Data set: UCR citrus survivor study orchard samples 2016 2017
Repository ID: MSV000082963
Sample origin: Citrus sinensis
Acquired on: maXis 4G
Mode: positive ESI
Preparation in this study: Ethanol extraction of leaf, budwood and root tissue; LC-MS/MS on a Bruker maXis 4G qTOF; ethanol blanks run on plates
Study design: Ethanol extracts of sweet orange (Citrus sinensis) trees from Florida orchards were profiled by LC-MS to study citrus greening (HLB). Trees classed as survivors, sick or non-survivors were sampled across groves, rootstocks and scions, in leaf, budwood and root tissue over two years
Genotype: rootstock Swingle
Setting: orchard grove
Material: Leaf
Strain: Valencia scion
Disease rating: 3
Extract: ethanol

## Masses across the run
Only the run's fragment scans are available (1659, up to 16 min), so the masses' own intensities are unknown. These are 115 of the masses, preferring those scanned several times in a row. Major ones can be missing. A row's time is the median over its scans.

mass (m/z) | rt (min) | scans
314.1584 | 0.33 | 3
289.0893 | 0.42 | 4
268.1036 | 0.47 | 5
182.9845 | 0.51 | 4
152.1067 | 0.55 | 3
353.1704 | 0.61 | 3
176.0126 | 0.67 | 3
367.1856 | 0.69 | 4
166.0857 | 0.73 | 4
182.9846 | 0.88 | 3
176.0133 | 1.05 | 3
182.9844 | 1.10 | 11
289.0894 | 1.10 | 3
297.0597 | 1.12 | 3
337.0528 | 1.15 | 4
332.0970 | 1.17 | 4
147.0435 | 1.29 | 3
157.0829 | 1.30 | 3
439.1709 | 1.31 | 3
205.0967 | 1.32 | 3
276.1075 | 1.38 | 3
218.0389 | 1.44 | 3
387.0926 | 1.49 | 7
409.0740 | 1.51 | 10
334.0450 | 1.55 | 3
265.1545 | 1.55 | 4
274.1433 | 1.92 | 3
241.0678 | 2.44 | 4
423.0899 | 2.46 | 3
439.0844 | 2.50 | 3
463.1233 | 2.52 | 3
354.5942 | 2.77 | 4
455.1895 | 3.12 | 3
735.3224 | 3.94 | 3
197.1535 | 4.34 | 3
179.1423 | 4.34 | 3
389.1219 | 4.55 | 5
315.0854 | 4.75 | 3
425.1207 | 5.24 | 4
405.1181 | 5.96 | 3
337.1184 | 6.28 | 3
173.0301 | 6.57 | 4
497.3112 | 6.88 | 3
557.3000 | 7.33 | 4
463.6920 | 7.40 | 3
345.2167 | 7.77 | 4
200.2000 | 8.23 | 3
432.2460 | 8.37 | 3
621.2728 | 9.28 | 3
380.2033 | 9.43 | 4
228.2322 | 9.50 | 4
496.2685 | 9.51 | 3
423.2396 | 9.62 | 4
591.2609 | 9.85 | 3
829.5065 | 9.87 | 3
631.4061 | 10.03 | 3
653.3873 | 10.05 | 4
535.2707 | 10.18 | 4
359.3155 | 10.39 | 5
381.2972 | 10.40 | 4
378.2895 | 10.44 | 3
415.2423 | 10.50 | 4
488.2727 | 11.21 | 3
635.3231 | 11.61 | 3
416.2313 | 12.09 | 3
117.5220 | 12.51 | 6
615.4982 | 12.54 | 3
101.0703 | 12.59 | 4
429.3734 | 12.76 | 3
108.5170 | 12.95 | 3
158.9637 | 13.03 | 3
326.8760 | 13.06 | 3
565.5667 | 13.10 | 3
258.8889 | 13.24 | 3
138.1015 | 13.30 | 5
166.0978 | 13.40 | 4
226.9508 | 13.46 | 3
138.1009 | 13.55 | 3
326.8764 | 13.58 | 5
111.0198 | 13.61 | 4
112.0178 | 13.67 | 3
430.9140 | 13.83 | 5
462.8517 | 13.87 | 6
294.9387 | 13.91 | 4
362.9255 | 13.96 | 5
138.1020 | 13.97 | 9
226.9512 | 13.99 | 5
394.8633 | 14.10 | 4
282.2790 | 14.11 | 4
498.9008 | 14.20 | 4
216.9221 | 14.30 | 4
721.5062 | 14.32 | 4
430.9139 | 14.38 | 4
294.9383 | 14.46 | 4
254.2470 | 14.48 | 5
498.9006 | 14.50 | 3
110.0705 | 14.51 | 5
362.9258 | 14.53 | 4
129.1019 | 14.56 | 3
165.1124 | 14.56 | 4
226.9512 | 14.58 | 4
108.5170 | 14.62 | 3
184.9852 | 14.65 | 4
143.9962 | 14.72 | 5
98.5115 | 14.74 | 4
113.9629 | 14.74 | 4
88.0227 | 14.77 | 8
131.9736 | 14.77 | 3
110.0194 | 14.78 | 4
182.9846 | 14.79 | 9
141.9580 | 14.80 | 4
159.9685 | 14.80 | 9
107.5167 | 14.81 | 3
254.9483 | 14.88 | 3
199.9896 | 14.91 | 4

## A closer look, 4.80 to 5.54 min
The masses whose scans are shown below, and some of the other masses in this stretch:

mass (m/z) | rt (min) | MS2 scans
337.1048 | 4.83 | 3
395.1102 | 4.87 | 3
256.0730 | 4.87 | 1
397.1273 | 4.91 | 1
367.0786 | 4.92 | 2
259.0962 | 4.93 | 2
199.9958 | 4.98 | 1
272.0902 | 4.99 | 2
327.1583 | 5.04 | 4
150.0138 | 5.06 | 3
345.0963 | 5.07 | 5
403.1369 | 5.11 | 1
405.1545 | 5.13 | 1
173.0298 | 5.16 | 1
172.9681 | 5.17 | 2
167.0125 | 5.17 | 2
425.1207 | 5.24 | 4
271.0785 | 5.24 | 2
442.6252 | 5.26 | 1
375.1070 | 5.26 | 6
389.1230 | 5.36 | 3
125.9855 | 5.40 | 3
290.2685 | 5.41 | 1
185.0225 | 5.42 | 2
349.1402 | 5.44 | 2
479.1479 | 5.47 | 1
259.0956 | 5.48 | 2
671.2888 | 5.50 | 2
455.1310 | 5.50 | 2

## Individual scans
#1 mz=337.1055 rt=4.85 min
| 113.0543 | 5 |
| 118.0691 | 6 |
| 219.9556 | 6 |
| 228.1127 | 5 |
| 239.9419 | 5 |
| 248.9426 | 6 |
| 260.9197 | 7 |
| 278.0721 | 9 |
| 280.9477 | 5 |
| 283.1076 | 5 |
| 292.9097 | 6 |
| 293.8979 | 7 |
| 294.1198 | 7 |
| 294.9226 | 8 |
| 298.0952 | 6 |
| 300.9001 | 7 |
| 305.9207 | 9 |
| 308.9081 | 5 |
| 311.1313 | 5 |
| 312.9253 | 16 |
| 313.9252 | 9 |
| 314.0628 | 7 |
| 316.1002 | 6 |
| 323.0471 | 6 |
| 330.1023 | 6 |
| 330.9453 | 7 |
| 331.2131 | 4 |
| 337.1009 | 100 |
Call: Best ion formula, uncertain: C18H18NaO5+. Another ion of the same compound would help confirm this.

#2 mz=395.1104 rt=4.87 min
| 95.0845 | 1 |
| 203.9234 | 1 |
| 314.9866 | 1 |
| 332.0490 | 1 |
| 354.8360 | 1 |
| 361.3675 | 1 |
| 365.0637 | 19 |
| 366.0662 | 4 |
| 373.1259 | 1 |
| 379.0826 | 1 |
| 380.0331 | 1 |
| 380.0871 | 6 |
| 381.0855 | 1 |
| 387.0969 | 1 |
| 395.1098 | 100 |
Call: Ion C20H20NaO7+, likely [M+Na]+ of C20H20O7; structure open. This scan alone may not settle the call.

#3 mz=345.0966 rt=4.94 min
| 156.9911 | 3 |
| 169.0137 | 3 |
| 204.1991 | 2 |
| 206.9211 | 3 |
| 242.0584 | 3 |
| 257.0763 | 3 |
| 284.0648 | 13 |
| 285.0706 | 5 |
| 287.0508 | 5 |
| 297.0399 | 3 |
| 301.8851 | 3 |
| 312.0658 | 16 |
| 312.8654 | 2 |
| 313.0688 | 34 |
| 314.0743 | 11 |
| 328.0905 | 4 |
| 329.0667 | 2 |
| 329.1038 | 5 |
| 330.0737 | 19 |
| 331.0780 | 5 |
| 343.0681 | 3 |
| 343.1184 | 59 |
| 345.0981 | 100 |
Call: Neutral losses: CH4O to 313.0688. Composition C18H17O7+; not identified further. This scan alone may not settle the call.

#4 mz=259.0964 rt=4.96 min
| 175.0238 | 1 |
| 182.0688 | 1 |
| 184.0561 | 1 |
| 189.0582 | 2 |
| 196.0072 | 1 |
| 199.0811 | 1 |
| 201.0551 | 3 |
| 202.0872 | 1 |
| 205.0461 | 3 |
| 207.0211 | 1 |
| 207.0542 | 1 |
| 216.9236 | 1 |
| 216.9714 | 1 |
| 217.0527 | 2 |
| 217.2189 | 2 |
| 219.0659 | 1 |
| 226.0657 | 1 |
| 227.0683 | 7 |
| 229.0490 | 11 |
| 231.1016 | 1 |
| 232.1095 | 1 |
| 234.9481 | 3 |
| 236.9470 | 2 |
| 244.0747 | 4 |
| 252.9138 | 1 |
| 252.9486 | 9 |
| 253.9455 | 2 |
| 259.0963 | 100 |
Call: Neutral losses: CO to 231.1016. Assigned product ions: 231.1016 C14H15O3+, 229.0490 C13H9O4+, 227.0683 C14H11O3+, 219.0659 C12H11O4+, 201.0551 C12H9O3+. Ion C15H15O4+, likely [M+H]+ of C15H14O4; structure open.

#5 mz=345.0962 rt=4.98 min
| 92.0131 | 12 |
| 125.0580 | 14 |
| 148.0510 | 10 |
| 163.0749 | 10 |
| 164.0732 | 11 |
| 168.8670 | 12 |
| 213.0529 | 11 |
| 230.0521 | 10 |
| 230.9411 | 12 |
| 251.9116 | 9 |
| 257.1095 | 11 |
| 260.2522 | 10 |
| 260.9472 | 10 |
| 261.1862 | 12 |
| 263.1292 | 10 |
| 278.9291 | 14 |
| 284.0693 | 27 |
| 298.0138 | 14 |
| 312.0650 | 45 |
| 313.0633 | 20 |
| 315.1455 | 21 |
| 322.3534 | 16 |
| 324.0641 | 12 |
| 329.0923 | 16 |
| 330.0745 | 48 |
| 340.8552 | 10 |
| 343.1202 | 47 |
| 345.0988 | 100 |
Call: Neutral losses: C5H8O4 to 213.0529. Assigned ions: 213.0529 C13H9O3+, 163.0749 C10H11O2+. Ion C18H17O7+, likely [M+H]+ of C18H16O7; structure open.

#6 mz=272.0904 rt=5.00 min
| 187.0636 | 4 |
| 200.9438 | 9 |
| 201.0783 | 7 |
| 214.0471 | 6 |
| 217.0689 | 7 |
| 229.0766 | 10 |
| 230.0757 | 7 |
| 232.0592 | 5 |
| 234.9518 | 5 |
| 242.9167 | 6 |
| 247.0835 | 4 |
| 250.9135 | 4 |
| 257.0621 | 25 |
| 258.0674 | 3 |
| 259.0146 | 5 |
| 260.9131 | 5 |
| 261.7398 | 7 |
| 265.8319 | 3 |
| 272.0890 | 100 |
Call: Composition C15H14NO4+; not identified further. This scan alone may not settle the call.

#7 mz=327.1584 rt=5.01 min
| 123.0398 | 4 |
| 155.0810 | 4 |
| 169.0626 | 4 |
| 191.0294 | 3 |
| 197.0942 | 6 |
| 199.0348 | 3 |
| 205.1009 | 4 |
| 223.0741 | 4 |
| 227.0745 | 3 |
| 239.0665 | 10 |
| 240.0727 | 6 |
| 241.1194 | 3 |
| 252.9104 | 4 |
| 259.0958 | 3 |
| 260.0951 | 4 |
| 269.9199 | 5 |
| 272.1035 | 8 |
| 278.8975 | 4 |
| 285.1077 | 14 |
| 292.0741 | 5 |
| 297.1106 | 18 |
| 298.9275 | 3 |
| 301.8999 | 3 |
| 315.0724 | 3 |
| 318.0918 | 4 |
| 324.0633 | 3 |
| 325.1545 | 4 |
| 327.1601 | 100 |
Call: Neutral losses: C5H8 to 259.0958. Assigned ions: 297.1106 C18H17O4+, 197.0942 C14H13O+. Best ion formula, uncertain: C20H23O4+.

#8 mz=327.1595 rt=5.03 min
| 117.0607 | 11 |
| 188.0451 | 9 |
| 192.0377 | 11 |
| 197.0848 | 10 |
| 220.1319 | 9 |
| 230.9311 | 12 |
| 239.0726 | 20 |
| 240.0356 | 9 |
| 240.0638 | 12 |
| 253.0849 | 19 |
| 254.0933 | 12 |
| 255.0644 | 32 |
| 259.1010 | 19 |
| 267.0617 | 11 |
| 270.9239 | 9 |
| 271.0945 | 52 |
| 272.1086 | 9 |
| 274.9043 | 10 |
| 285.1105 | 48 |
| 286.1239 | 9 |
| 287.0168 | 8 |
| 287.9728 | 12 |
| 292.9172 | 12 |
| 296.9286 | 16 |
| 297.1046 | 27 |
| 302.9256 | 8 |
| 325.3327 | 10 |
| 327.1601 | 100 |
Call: Neutral losses: C3H6 to 285.1105. Fragment formulas: 285.1105 C17H17O4+, 271.0945 C16H15O4+, 255.0644 C15H11O4+, 253.0849 C16H13O3+. Ion C20H23O4+, likely [M+H]+ of C20H22O4; structure open.

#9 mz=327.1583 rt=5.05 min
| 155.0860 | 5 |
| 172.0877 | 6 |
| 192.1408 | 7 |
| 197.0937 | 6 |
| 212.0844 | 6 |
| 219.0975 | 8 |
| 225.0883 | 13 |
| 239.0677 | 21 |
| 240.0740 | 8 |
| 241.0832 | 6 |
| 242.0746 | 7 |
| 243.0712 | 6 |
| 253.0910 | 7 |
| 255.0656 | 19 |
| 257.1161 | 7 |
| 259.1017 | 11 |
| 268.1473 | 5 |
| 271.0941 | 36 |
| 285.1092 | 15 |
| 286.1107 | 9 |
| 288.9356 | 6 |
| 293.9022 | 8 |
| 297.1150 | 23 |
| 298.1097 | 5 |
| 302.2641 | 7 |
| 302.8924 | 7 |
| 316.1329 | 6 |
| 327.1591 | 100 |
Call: Neutral losses: C3H6 to 285.1092, C4H8 to 271.0941. Fragment formulas: 285.1092 C17H17O4+, 271.0941 C16H15O4+, 257.1161 C16H17O3+, 255.0656 C15H11O4+, 155.0860 C12H11+. Best ion formula, uncertain: C20H23O4+.

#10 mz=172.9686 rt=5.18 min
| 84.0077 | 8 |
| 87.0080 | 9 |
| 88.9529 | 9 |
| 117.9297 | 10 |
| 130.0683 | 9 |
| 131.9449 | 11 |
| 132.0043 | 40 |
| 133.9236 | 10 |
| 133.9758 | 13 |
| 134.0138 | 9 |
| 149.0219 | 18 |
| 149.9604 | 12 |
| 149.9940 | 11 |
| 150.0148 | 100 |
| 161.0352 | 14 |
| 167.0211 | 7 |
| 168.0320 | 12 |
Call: No formula scored well. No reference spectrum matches.

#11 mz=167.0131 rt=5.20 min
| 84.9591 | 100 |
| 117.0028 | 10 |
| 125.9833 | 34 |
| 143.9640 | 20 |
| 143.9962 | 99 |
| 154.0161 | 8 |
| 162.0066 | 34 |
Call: Reads as inorganic or metal-containing ion.

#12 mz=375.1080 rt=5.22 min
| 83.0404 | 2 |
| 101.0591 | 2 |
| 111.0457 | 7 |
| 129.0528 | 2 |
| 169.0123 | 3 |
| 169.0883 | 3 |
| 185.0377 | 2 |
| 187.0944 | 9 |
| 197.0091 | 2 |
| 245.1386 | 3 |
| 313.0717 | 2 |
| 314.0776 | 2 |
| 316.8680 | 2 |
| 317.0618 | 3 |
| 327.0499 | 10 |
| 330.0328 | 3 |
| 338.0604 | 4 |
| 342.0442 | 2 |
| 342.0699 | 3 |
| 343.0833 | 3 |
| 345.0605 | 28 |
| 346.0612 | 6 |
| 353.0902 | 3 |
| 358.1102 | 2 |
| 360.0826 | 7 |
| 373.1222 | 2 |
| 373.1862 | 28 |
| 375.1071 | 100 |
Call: Neutral losses: CH4O to 343.0833. Composition C19H19O8+; not identified further. This scan alone may not settle the call.

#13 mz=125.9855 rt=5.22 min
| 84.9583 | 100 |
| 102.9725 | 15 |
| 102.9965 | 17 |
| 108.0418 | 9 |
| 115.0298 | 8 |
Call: Probably not a sample metabolite as such: calcium adduct ion, CaC3H4NO2+. This scan alone may not settle the call.

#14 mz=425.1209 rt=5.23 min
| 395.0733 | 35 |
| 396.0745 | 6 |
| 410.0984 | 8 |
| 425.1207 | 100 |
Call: Likely Nobiletin, COc1ccc(-c2cc(=O)c3c(OC)c(OC)c(OC)c(OC)c3o2)cc1OC (C21H22O8, [M+Na]+). Class: Flavonoids.
Candidates for C21H22O8 [M+Na]+, with the chance of each:
  Nobiletin, COc1ccc(-c2cc(=O)c3c(OC)c(OC)c(OC)c(OC)c3o2)cc1OC (71%)
  not listed (29%)

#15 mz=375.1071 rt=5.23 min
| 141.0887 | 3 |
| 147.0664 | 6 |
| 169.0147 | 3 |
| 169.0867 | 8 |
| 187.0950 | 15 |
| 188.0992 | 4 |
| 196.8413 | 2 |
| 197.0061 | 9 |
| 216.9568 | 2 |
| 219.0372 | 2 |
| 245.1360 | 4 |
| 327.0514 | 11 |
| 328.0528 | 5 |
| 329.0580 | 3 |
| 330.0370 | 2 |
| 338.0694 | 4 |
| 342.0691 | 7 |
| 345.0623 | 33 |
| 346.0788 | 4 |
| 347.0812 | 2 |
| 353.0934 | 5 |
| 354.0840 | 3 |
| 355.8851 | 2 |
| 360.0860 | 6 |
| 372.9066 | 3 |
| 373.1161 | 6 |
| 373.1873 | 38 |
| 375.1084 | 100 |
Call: Composition C19H19O8+; not identified further. This scan alone may not settle the call.

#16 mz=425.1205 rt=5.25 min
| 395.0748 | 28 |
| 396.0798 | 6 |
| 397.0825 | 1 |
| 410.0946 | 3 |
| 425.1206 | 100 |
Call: Likely Nobiletin, COc1ccc(-c2cc(=O)c3c(OC)c(OC)c(OC)c(OC)c3o2)cc1OC (C21H22O8, [M+Na]+). Class: Flavonoids.
Candidates for C21H22O8 [M+Na]+, with the chance of each:
  Nobiletin, COc1ccc(-c2cc(=O)c3c(OC)c(OC)c(OC)c(OC)c3o2)cc1OC (72%)
  not listed (28%)

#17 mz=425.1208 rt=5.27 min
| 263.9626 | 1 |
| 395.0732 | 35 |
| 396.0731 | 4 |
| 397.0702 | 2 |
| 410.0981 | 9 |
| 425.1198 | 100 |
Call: Ion C21H22NaO8+, likely [M+Na]+ of C21H22O8; structure open. Class: Flavonoids.

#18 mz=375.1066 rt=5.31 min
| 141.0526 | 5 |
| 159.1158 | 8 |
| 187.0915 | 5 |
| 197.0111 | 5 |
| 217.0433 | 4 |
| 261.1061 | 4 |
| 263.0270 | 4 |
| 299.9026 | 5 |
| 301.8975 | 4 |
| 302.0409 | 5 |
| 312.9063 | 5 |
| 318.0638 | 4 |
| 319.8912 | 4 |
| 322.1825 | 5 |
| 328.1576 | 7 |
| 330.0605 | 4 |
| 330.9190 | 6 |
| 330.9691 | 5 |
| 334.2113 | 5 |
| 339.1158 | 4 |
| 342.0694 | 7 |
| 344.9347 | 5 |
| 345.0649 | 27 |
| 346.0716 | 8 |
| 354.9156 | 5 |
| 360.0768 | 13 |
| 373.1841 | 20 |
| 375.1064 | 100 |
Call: Best ion formula, uncertain: C19H19O8+.

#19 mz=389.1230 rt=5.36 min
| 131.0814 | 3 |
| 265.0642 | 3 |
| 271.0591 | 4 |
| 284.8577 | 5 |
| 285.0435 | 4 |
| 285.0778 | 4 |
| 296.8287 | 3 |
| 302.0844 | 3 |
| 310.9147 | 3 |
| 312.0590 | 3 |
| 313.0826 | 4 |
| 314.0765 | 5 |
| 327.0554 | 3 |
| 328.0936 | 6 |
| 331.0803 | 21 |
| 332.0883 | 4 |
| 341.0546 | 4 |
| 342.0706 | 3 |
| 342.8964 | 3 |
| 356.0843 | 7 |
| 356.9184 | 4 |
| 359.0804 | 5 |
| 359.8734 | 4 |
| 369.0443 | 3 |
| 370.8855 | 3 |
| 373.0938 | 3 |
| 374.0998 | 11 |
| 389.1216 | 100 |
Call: Ion C20H21O8+, likely [M+H]+ of C20H20O8; structure open.

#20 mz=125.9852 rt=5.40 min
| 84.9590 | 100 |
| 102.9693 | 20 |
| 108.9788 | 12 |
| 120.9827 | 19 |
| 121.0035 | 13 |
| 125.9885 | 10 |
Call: Probably not a sample metabolite as such: calcium adduct ion, CaC3H4NO2+.

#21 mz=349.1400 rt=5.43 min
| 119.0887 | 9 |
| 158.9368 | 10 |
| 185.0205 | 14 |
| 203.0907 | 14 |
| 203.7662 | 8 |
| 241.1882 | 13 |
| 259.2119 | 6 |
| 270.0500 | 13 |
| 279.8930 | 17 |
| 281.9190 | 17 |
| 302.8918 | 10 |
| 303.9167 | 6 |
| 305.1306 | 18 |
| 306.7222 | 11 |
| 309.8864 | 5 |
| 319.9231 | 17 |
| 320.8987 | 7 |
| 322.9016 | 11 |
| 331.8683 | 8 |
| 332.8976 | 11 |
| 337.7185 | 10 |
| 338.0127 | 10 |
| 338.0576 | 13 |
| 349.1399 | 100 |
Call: Best ion formula, uncertain: C20H22NaO4+. Another ion of the same compound would help confirm this. Some main peaks are unassigned, so the spectrum may be mixed.

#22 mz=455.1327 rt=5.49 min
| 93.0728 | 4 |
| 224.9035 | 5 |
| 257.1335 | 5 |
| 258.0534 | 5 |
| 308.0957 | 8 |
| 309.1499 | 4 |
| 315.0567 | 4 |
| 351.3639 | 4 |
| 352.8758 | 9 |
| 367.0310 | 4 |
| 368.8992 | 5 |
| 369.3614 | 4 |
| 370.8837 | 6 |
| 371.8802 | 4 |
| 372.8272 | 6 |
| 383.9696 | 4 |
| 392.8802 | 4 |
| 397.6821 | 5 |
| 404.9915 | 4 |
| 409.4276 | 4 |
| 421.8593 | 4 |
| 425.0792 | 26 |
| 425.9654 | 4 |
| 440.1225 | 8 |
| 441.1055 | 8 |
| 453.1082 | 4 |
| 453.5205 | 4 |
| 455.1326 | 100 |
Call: Best ion formula, uncertain: C22H24NaO9+. This scan alone may not settle the call.

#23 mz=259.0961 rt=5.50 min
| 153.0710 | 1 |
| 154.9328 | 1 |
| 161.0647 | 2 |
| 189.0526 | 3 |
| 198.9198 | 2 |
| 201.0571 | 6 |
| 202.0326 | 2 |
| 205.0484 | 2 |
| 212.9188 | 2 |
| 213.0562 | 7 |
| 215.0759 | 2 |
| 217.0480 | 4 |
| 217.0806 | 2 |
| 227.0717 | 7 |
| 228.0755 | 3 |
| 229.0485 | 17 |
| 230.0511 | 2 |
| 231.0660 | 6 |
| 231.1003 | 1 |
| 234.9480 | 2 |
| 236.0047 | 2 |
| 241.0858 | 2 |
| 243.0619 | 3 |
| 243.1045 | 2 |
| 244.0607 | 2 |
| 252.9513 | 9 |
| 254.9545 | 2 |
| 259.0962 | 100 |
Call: Neutral losses: C2H4 to 231.0660, C3H6 to 217.0480. Assigned product ions: 229.0485 C13H9O4+, 227.0717 C14H11O3+. Composition C15H15O4+; not identified further.

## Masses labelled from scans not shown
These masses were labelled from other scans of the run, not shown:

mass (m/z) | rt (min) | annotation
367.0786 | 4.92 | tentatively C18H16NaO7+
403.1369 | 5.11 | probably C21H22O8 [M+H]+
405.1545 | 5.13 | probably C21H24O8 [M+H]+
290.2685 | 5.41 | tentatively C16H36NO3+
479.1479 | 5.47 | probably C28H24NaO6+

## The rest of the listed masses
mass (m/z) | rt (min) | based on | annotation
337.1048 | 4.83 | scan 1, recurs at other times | tentatively C18H18NaO5+ (perhaps background, or a peak's tail)
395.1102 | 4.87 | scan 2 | probably C20H20O7 [M+Na]+
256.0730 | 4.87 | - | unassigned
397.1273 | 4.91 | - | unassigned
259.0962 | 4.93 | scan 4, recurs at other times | probably C15H14O4 [M+H]+ (perhaps background, or a peak's tail)
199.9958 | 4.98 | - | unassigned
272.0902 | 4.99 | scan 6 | probably C15H14NO4+
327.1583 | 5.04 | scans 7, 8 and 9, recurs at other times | probably C20H22O4 [M+H]+ (perhaps background, or a peak's tail)
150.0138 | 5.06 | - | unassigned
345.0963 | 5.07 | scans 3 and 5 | probably C18H16O7 [M+H]+
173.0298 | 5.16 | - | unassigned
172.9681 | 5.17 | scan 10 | unassigned
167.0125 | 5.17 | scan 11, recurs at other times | probably an inorganic or metal-containing ion (perhaps background, or a peak's tail)
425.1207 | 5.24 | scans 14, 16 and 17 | likely Nobiletin, C21H22O8 [M+Na]+
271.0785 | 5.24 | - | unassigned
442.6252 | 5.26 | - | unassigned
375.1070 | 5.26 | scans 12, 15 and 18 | probably C19H19O8+
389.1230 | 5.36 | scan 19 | probably C20H20O8 [M+H]+
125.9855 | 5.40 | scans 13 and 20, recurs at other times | probably a calcium adduct ion (perhaps background, or a peak's tail)
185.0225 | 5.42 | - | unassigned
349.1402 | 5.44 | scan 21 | tentatively C20H22NaO4+ (the spectrum may be mixed)
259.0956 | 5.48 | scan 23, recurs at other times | probably C15H15O4+ (perhaps background, or a peak's tail)
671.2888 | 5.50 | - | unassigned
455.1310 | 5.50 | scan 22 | tentatively C22H24NaO9+